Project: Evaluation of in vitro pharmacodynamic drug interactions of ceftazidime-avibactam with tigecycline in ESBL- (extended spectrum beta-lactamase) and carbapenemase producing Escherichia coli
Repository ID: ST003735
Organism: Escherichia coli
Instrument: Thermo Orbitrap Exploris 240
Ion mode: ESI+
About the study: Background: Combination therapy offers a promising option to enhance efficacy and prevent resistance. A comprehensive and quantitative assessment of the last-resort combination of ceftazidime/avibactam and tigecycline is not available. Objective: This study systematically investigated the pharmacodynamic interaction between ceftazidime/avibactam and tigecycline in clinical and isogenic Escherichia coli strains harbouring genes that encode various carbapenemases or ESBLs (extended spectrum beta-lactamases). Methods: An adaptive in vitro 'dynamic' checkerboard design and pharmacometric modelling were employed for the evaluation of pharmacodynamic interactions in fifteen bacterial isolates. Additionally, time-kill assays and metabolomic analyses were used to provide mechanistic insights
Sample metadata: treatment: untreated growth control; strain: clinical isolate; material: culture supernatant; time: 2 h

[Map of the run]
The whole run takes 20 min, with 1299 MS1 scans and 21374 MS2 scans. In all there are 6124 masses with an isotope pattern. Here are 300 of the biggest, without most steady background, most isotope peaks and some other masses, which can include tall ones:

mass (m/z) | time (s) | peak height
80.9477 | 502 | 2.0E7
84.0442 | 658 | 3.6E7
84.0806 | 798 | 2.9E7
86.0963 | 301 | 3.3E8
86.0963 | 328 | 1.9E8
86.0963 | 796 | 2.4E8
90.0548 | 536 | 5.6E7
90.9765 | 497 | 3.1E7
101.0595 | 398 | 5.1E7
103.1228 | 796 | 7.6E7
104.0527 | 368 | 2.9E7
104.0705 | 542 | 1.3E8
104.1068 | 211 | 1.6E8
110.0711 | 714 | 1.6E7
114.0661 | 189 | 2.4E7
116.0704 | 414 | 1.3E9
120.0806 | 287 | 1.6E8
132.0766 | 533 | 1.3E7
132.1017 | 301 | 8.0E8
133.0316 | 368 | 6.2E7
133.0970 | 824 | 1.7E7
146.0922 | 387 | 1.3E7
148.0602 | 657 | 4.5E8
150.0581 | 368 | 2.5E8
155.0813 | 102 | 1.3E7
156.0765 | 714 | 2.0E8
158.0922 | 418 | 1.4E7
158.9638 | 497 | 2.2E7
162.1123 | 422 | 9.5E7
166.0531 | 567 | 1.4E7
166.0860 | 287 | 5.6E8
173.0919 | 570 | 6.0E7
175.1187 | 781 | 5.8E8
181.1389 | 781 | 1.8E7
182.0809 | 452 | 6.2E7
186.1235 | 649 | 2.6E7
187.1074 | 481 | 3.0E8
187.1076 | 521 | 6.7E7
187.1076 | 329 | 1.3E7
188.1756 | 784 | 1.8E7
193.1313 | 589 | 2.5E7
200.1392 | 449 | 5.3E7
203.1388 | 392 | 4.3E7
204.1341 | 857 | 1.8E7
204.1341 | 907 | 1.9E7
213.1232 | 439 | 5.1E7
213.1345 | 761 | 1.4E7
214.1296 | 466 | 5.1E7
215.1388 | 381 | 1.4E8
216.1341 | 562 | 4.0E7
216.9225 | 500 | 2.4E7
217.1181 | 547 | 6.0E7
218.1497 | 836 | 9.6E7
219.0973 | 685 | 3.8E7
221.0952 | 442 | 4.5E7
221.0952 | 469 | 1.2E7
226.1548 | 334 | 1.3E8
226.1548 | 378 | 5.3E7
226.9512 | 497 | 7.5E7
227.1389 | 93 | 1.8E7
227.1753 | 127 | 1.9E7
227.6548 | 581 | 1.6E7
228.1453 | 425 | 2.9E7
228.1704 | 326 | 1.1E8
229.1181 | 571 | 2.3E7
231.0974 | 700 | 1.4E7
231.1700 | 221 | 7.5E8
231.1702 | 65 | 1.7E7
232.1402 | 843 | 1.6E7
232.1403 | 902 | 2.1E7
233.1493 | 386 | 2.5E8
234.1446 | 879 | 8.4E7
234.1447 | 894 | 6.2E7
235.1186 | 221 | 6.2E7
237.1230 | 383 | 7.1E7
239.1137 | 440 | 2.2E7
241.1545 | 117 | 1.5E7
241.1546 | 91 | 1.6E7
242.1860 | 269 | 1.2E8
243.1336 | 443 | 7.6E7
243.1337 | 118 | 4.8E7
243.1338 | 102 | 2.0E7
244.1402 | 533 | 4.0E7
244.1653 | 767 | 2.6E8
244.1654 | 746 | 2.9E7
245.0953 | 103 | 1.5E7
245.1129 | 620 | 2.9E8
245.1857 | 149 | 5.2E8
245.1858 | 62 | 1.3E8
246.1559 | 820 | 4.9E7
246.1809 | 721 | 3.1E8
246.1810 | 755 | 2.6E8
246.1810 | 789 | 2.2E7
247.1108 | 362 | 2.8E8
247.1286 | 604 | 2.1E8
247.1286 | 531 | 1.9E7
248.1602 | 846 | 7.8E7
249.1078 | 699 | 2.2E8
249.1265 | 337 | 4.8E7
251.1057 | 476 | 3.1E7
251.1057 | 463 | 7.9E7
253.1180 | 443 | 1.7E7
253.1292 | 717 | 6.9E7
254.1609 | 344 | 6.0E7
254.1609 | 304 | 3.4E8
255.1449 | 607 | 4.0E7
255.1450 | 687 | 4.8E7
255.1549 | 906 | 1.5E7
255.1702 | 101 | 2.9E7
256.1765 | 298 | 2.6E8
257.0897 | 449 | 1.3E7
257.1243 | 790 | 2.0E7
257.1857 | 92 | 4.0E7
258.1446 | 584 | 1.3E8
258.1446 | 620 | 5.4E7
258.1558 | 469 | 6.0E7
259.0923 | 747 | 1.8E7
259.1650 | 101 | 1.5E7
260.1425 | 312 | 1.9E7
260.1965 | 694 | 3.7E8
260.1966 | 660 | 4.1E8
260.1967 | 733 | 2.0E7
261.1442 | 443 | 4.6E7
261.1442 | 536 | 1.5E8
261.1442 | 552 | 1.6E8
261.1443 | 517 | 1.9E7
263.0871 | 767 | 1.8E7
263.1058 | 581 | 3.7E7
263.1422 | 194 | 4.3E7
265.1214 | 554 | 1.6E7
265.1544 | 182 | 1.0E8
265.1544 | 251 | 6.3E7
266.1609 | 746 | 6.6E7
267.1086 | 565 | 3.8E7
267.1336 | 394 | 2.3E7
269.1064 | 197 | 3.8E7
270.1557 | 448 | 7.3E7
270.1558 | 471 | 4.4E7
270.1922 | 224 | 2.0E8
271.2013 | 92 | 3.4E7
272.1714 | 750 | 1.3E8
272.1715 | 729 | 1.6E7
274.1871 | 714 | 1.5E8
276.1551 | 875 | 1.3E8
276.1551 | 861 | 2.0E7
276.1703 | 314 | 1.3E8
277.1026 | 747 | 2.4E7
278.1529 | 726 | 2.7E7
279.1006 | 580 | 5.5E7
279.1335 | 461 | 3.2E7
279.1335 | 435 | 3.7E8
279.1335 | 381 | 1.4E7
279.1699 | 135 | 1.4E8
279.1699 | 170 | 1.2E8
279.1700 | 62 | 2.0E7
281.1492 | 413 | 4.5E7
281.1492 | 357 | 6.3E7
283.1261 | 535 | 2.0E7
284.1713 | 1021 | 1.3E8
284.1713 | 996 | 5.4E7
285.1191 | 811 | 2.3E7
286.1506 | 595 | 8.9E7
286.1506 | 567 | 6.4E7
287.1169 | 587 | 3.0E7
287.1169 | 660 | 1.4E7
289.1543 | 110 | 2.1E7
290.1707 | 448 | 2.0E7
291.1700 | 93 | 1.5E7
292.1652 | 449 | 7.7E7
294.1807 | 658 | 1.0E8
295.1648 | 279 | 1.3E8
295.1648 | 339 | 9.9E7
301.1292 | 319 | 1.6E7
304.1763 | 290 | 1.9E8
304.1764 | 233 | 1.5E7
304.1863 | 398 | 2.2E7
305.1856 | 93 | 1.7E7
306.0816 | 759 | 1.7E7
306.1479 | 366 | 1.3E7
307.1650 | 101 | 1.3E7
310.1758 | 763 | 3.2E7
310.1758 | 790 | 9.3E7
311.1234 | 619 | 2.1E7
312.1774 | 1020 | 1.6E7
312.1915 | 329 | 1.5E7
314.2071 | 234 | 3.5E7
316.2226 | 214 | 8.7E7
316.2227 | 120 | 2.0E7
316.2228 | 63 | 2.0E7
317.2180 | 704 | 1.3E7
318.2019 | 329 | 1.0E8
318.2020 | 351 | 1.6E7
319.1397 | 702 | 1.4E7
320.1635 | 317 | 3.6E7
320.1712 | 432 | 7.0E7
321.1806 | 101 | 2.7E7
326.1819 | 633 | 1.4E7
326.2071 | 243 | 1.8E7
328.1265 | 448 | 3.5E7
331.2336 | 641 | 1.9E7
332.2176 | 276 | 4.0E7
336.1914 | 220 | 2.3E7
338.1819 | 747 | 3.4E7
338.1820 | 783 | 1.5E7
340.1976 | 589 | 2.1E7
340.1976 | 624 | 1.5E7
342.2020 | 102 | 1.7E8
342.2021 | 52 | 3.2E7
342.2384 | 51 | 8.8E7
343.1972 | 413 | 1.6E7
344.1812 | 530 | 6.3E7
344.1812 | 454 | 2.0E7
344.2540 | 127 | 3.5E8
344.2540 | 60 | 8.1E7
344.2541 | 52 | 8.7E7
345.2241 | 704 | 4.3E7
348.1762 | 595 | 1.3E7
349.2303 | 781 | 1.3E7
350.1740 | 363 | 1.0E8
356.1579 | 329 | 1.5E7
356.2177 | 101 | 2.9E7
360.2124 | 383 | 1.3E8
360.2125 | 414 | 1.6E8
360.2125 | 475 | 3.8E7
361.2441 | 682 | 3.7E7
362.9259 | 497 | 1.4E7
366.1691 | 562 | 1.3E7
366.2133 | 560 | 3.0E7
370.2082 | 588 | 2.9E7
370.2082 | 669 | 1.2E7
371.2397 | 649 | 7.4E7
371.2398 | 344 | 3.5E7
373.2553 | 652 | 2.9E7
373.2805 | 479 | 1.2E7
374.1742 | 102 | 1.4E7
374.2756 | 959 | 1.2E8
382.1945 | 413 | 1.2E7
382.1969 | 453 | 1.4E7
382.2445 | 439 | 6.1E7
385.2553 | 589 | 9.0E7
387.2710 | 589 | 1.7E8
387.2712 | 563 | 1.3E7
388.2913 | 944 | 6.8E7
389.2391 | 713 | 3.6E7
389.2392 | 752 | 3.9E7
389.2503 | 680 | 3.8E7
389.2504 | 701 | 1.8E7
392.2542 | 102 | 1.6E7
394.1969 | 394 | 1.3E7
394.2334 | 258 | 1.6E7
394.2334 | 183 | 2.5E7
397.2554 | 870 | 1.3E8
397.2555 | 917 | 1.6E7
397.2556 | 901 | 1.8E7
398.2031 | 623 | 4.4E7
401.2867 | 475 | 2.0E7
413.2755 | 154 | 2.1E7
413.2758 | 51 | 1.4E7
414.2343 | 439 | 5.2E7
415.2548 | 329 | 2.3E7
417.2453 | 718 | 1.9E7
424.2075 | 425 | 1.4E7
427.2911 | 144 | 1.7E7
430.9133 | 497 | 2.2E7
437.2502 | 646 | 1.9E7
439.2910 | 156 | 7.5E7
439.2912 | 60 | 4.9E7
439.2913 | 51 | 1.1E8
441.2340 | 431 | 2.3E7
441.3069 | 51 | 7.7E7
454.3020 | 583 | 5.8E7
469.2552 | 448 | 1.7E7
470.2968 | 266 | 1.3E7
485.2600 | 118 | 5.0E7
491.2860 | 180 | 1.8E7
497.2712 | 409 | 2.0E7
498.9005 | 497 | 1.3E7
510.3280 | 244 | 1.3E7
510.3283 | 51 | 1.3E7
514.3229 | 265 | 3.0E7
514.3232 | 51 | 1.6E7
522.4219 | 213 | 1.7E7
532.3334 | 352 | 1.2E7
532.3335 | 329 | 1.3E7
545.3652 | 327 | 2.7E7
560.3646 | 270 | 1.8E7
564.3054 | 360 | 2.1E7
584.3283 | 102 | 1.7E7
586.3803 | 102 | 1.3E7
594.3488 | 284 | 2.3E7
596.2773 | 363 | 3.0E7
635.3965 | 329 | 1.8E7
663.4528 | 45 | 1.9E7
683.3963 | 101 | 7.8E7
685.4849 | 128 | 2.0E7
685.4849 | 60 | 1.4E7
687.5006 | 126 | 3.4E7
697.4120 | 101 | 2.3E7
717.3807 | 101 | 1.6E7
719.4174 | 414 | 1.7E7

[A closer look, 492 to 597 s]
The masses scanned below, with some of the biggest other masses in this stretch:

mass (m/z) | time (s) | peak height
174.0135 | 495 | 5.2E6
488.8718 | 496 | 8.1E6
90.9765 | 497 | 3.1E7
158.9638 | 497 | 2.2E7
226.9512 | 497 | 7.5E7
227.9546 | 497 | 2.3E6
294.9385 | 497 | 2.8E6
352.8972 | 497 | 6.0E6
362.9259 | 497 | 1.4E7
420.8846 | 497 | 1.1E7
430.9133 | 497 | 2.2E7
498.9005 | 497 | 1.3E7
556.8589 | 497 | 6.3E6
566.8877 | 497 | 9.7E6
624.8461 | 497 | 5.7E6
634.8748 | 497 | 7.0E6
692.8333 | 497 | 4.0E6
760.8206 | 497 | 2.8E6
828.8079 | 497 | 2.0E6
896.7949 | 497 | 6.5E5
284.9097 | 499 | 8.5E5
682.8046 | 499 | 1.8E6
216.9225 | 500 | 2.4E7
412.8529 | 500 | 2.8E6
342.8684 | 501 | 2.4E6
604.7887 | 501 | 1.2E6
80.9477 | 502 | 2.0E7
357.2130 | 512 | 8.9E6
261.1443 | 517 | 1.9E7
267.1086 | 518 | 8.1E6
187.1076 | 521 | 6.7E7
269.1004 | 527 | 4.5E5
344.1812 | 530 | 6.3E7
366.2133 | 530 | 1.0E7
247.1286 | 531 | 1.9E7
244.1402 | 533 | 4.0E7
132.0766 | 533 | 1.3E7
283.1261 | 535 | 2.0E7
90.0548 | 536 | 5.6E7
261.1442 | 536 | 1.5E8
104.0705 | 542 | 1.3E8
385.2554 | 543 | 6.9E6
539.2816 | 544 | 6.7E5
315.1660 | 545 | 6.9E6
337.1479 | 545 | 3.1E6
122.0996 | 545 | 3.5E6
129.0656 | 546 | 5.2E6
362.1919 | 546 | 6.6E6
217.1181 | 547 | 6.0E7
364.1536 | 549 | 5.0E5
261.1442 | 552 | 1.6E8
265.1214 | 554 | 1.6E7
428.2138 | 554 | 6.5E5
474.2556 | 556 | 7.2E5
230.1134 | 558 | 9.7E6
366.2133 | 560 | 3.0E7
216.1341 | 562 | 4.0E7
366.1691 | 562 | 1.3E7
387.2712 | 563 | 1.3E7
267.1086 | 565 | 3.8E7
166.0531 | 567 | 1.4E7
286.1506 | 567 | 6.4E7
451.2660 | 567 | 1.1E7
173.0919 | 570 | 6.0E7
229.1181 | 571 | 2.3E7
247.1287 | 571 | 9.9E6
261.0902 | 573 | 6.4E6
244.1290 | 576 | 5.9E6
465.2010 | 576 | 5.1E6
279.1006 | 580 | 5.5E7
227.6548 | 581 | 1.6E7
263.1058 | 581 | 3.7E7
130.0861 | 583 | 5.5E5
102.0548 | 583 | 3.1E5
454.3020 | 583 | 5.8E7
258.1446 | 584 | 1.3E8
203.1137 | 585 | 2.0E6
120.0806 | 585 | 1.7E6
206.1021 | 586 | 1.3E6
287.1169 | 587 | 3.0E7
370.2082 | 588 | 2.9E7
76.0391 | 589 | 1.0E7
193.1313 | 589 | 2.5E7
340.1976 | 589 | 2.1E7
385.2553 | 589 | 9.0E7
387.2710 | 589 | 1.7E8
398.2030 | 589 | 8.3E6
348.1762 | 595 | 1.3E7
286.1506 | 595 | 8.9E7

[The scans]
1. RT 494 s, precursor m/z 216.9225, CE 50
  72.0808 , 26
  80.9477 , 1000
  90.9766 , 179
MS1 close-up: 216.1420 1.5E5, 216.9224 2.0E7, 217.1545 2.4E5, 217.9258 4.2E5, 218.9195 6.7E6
Probably not a sample metabolite as such: salt cluster ion, C2O2ClF3Na3+. Confidence 0.97.

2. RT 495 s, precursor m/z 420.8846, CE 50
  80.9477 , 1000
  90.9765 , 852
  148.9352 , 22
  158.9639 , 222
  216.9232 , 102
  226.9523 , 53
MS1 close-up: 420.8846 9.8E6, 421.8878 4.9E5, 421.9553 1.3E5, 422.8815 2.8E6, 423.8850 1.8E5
Reads as inorganic or metal-containing ion. Confidence 0.80.

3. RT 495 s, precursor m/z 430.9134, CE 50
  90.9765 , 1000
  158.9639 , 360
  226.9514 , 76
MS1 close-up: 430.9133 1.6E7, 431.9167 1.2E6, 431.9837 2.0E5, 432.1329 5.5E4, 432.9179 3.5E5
Reads as salt cluster ion. Confidence 0.84.

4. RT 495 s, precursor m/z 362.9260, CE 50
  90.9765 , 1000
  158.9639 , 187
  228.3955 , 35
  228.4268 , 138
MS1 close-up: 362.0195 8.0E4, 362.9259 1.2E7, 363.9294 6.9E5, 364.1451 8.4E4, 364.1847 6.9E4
Reads as salt cluster ion. This scan alone may not settle the call. Confidence 0.87.

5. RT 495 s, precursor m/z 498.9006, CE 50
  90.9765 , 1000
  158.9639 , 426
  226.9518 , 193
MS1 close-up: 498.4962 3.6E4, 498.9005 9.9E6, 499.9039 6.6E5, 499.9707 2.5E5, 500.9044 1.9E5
Reads as salt cluster ion. Confidence 0.96.

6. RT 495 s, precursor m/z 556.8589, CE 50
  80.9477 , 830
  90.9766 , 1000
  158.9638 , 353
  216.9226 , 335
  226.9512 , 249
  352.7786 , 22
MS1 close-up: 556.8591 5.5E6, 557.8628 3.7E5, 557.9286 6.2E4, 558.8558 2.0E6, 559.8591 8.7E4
Reads as inorganic or metal-containing ion. Confidence 0.80.

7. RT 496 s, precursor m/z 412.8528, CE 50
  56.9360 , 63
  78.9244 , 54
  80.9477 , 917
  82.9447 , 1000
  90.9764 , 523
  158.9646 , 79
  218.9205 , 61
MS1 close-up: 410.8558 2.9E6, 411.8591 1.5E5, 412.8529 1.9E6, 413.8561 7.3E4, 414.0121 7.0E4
Reads as inorganic or metal-containing ion. This scan alone may not settle the call. Confidence 0.78.

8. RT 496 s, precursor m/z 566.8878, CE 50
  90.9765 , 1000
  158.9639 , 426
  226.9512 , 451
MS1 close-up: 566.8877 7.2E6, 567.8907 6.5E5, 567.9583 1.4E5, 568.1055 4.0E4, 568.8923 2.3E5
Reads as salt cluster ion. Confidence 0.80.

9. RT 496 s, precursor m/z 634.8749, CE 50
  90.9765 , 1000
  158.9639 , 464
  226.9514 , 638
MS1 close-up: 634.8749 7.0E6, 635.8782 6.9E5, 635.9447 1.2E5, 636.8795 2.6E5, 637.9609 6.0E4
Reads as salt cluster ion. Confidence 0.80.

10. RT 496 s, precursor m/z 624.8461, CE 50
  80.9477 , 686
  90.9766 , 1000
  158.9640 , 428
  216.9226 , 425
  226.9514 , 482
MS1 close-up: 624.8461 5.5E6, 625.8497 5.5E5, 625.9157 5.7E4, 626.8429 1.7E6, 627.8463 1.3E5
Reads as inorganic or metal-containing ion. Confidence 0.80.

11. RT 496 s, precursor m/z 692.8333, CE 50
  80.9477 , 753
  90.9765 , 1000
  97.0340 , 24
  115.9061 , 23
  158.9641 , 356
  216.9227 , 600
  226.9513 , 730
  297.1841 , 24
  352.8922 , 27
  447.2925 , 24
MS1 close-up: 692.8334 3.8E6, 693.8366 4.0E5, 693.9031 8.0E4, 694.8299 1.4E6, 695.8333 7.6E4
Reads as inorganic or metal-containing ion. Confidence 0.80.

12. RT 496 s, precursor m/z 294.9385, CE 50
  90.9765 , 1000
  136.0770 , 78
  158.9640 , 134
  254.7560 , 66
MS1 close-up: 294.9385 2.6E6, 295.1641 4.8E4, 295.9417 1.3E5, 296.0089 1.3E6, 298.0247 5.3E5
Reads as salt cluster ion. Confidence 0.65.

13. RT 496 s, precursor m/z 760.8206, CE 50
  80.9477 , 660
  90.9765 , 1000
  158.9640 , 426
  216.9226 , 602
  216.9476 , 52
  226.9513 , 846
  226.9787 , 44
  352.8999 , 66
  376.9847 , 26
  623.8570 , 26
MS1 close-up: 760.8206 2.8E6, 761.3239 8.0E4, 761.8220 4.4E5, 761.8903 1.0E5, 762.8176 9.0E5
Probably not a sample metabolite as such: salt cluster ion, C10H10O20ClNa12+. Confidence 0.89.

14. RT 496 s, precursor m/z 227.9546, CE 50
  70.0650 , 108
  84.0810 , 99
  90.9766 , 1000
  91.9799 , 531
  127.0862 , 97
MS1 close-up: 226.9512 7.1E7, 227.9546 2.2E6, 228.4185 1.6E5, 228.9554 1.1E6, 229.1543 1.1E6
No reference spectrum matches. Formula: undetermined.

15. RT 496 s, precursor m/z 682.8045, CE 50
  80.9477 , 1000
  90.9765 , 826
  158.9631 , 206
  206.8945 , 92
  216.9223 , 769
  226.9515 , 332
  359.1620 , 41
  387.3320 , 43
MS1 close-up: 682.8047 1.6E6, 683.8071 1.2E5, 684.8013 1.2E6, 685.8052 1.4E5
Reads as inorganic or metal-containing ion. Confidence 0.80.

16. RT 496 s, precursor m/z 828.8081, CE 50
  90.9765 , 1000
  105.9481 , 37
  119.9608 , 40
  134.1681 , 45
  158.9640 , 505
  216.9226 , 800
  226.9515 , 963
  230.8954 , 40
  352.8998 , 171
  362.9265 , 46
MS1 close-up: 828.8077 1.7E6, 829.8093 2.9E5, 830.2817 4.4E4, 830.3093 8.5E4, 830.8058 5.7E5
Probably not a sample metabolite as such: salt cluster ion, C11H11O22ClNa13+. Confidence 0.81.

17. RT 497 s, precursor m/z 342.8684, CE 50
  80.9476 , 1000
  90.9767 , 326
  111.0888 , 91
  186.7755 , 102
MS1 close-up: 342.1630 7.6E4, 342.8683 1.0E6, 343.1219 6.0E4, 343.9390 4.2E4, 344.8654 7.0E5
Reads as inorganic or metal-containing ion. Confidence 0.65.

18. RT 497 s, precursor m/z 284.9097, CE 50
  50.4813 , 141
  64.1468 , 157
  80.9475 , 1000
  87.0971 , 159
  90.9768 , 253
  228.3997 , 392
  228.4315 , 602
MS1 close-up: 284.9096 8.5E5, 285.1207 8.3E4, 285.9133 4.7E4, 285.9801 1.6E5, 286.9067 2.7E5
Probably not a sample metabolite as such: salt cluster ion, C3H3O6ClNa5+. Confidence 0.95.

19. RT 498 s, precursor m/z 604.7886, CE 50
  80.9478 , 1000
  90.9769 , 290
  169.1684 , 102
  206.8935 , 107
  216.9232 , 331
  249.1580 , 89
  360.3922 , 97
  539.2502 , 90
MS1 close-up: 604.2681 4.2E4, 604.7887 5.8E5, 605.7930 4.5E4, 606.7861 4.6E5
Reads as inorganic or metal-containing ion. Confidence 0.80.

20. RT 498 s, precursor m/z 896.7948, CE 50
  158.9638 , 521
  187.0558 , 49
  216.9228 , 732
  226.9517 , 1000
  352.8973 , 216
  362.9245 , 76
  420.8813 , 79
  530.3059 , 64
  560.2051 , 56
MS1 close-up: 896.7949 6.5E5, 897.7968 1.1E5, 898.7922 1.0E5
Probably not a sample metabolite as such: salt cluster ion, C12H12O24ClNa14+. Confidence 0.86.

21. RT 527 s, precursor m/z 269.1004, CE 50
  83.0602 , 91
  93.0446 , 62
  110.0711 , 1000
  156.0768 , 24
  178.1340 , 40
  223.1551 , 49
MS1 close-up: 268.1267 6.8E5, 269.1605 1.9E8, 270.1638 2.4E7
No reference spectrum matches. Formula: undetermined. Small ions: 110.0711 C5H8N3+, 93.0446 C5H5N2+, 83.0602 C4H7N2+. The spectrum may be mixed.

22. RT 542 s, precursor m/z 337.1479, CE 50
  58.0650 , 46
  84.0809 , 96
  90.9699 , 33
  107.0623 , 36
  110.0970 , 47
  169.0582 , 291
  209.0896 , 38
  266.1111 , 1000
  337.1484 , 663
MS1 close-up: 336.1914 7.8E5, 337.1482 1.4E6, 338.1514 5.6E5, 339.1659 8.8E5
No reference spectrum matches. Formula: undetermined. Small ions: 84.0809 C5H10N+.

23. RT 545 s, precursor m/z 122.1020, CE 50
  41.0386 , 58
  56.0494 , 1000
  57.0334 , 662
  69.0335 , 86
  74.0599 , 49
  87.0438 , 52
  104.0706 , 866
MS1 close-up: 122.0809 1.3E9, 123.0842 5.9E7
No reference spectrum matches. Formula: undetermined. The spectrum may be mixed.

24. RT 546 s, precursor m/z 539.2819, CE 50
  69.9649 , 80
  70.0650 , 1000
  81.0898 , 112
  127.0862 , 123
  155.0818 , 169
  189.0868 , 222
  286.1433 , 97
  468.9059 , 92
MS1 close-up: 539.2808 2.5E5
Assigned product ions: 286.1433 C17H20NO3+, 189.0868 C7H13N2O4+, 155.0818 C7H11N2O2+, 127.0862 C6H11N2O+, 70.0650 C4H8N+. Likely formula C24H38N6O8 ([M+H]+, ion C24H39N6O8+). Confidence 0.96.

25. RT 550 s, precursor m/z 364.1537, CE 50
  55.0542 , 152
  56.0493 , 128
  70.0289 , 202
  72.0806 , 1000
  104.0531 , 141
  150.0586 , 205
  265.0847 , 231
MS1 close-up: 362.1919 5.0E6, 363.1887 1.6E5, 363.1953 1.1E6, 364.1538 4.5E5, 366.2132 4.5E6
Assigned product ions: 265.0847 C9H17N2O5S+, 150.0586 C5H12NO2S+, 72.0806 C4H10N+, 70.0289 C3H4NO+. Likely formula C14H25N3O6S ([M+H]+, ion C14H26N3O6S+). Confidence 0.97. Likely class: Carboxylic acids and derivatives.
Chance of each structure for C14H25N3O6S [M+H]+:
Val-Asp-Met, CSCCC(NC(=O)C(CC(=O)O)NC(=O)C(N)C(C)C)C(=O)O: 0.28
CSCCC(NC(=O)CC(NC(=O)C(N)C(C)C)C(=O)O)C(=O)O (in silico): 0.14
something else: 0.58

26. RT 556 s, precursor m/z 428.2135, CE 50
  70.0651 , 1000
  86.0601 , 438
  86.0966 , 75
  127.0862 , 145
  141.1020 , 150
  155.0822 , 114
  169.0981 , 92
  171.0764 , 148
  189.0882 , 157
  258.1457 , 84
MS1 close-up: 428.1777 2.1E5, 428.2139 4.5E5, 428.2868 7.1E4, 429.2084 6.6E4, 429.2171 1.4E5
Assigned ions: 86.0601 C4H8NO+, 70.0651 C4H8N+. Likely formula C18H29N5O7 ([M+H]+, ion C18H30N5O7+). Confidence 0.90. Likely class: Polypeptides.

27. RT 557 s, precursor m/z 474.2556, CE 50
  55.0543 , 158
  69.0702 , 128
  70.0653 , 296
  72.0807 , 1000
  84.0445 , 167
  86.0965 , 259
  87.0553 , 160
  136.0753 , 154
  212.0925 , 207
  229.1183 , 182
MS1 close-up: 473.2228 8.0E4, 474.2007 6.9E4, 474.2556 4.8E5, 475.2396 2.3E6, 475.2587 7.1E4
Assigned ions: 72.0807 C4H10N+, 70.0653 C4H8N+. Ion formula C20H36N5O8+; adduct and structure open. Confidence 0.91.

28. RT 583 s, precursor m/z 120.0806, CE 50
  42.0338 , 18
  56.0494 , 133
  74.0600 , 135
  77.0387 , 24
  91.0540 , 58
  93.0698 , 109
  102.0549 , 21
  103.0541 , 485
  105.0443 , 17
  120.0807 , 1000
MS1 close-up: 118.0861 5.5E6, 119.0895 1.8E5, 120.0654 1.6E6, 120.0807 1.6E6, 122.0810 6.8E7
Peaks explained: 103.0541 C8H7+, 93.0698 C7H9+, 91.0540 C7H7+, 77.0387 C6H5+, 56.0494 C3H6N+. Ion formula C8H10N+; adduct and structure open. Possibly formed in the source. Confidence 1.00.

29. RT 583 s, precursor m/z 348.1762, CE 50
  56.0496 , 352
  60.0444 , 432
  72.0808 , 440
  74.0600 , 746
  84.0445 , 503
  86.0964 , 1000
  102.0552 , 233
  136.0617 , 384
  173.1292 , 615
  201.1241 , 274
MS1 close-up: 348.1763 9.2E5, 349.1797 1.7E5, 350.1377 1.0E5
Assigned ions: 173.1292 C8H17N2O2+, 86.0964 C5H12N+, 74.0600 C3H8NO+. Likely formula C14H25N3O7 ([M+H]+, ion C14H26N3O7+). Confidence 0.99.

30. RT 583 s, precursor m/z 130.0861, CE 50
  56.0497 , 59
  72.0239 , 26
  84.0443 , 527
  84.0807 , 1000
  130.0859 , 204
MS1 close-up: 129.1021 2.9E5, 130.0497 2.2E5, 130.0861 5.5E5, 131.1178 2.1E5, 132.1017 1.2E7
Fragments: 84.0807 C5H10N+, 84.0443 C4H6NO+, 56.0497 C3H6N+. Ion formula C6H12NO2+; adduct and structure open. Confidence 1.00. Likely class: Carboxylic acids and derivatives. Possibly formed in the source.

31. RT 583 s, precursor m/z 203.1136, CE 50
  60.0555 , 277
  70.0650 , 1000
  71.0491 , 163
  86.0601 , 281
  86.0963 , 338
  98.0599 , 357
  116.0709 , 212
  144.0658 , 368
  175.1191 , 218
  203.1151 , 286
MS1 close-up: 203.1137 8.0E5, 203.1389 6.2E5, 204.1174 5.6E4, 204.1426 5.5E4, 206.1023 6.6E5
Fragment formulas: 175.1191 C6H15N4O2+, 144.0658 C6H10NO3+, 98.0599 C5H8NO+, 86.0963 C5H12N+, 86.0601 C4H8NO+, 70.0650 C4H8N+. Ion formula C7H15N4O3+; adduct and structure open. Confidence 1.00. Likely class: Carboxylic acids and derivatives.

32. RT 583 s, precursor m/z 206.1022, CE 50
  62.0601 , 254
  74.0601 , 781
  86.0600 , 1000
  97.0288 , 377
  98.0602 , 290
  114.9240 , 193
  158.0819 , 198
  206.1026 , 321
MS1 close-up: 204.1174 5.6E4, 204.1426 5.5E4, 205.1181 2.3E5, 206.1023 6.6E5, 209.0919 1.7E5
Peaks explained: 98.0602 C5H8NO+, 97.0288 C5H5O2+, 86.0600 C4H8NO+, 74.0601 C3H8NO+. Ion formula C8H16NO5+; adduct and structure open. Confidence 0.99.

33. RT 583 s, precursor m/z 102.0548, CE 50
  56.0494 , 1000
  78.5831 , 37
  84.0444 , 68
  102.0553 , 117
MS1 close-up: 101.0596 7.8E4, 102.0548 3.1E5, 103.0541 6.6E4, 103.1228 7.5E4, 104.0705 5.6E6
Peaks explained: 84.0444 C4H6NO+, 56.0494 C3H6N+. Ion formula C4H8NO2+; adduct and structure open. Possibly formed in the source. Confidence 1.00.

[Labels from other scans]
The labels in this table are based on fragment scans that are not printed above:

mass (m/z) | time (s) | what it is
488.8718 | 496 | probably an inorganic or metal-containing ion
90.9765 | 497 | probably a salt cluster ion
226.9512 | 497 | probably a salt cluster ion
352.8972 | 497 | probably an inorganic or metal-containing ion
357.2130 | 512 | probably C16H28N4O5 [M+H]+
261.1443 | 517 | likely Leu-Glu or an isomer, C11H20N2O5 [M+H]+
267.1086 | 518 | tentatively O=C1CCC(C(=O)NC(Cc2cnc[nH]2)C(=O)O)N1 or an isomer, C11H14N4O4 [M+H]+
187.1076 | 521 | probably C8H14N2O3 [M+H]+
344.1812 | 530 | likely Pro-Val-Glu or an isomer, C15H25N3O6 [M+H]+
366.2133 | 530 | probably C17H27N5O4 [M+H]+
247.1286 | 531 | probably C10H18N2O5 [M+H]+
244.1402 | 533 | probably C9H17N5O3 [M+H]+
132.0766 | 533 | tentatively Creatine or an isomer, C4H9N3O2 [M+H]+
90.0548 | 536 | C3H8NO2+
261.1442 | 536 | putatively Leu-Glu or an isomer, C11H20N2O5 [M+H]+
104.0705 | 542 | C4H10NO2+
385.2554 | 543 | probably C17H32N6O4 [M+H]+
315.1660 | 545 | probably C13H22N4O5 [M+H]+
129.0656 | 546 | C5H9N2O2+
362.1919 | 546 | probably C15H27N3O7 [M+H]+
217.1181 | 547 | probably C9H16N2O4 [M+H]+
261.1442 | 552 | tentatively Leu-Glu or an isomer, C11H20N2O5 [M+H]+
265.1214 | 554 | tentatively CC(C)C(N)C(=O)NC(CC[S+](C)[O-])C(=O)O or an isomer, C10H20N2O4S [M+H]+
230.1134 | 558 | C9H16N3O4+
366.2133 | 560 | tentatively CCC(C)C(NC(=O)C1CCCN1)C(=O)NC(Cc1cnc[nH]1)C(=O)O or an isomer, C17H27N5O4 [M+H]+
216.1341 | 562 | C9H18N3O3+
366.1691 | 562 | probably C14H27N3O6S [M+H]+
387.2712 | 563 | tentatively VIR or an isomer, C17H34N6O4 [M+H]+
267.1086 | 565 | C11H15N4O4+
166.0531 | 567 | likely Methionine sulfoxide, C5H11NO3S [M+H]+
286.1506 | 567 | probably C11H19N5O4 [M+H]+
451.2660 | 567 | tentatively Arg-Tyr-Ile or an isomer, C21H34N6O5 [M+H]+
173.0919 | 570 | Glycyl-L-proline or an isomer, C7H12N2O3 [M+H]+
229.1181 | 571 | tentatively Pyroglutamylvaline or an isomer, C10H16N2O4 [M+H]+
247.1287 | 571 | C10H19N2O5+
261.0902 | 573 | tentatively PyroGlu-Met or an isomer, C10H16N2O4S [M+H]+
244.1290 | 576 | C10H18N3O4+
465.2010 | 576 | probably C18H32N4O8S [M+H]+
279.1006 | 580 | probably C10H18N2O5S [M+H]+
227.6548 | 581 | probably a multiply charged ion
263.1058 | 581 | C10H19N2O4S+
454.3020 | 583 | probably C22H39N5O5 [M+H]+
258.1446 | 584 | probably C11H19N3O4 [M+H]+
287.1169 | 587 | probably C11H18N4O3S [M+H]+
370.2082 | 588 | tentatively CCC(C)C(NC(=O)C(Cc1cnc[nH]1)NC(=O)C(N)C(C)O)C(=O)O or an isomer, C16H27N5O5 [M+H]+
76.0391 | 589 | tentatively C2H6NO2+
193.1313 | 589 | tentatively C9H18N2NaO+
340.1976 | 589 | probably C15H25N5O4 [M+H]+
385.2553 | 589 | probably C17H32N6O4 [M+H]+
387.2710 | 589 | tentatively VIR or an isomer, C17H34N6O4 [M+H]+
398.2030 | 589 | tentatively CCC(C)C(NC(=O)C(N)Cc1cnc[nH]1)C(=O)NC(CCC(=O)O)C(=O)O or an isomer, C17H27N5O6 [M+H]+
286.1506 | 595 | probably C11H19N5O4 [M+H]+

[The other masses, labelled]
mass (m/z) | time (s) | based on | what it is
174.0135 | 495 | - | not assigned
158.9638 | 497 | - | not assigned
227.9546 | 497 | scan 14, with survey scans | probably an isotope peak of 226.9512
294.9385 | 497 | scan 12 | probably a salt cluster ion
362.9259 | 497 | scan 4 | probably a salt cluster ion
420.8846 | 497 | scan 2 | probably an inorganic or metal-containing ion
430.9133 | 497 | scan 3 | probably a salt cluster ion
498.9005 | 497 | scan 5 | probably a salt cluster ion
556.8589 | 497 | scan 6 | probably an inorganic or metal-containing ion
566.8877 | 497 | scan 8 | probably a salt cluster ion
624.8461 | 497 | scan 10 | probably an inorganic or metal-containing ion
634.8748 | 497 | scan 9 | probably a salt cluster ion
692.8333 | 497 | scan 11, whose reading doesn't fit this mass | not assigned
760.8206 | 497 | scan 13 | probably a salt cluster ion
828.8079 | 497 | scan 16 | probably a salt cluster ion
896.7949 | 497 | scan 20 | probably a salt cluster ion
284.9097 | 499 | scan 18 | probably a salt cluster ion
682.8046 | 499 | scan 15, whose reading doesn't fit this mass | not assigned
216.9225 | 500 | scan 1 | probably a salt cluster ion
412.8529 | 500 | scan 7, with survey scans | probably an isotope peak of 410.8558
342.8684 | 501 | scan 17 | probably an inorganic or metal-containing ion
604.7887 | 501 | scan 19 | probably an inorganic or metal-containing ion
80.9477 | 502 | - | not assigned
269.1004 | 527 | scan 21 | not assigned
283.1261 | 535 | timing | probably [M+Na]+ of the molecule that gives 261.1442 (putatively Leu-Glu or an isomer)
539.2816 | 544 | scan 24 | probably C24H38N6O8 [M+H]+
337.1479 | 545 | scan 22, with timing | probably [M+Na]+ of the molecule that gives 315.1660 (C13H22N4O5)
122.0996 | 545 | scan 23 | not assigned
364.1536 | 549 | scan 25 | probably C14H25N3O6S [M+H]+
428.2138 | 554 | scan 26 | probably C18H29N5O7 [M+H]+
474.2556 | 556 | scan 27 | C20H36N5O8+
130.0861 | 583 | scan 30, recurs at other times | C6H12NO2+ (perhaps background, or a peak's tail)
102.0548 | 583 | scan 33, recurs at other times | C4H8NO2+ (perhaps background, or a peak's tail)
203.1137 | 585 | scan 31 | C7H15N4O3+
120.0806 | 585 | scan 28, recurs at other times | C8H10N+ (perhaps background, or a peak's tail)
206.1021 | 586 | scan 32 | C8H16NO5+
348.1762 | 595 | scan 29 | probably C14H25N3O7 [M+H]+

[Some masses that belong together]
- At 536 s, 2 masses probably come from one molecule, putatively Leu-Glu or an isomer (C11H20N2O5): 261.1442 [M+H]+ and 283.1261 [M+Na]+.
- At 545 s, 2 masses probably come from one molecule, C13H22N4O5: 315.1660 [M+H]+ and 337.1479 [M+Na]+.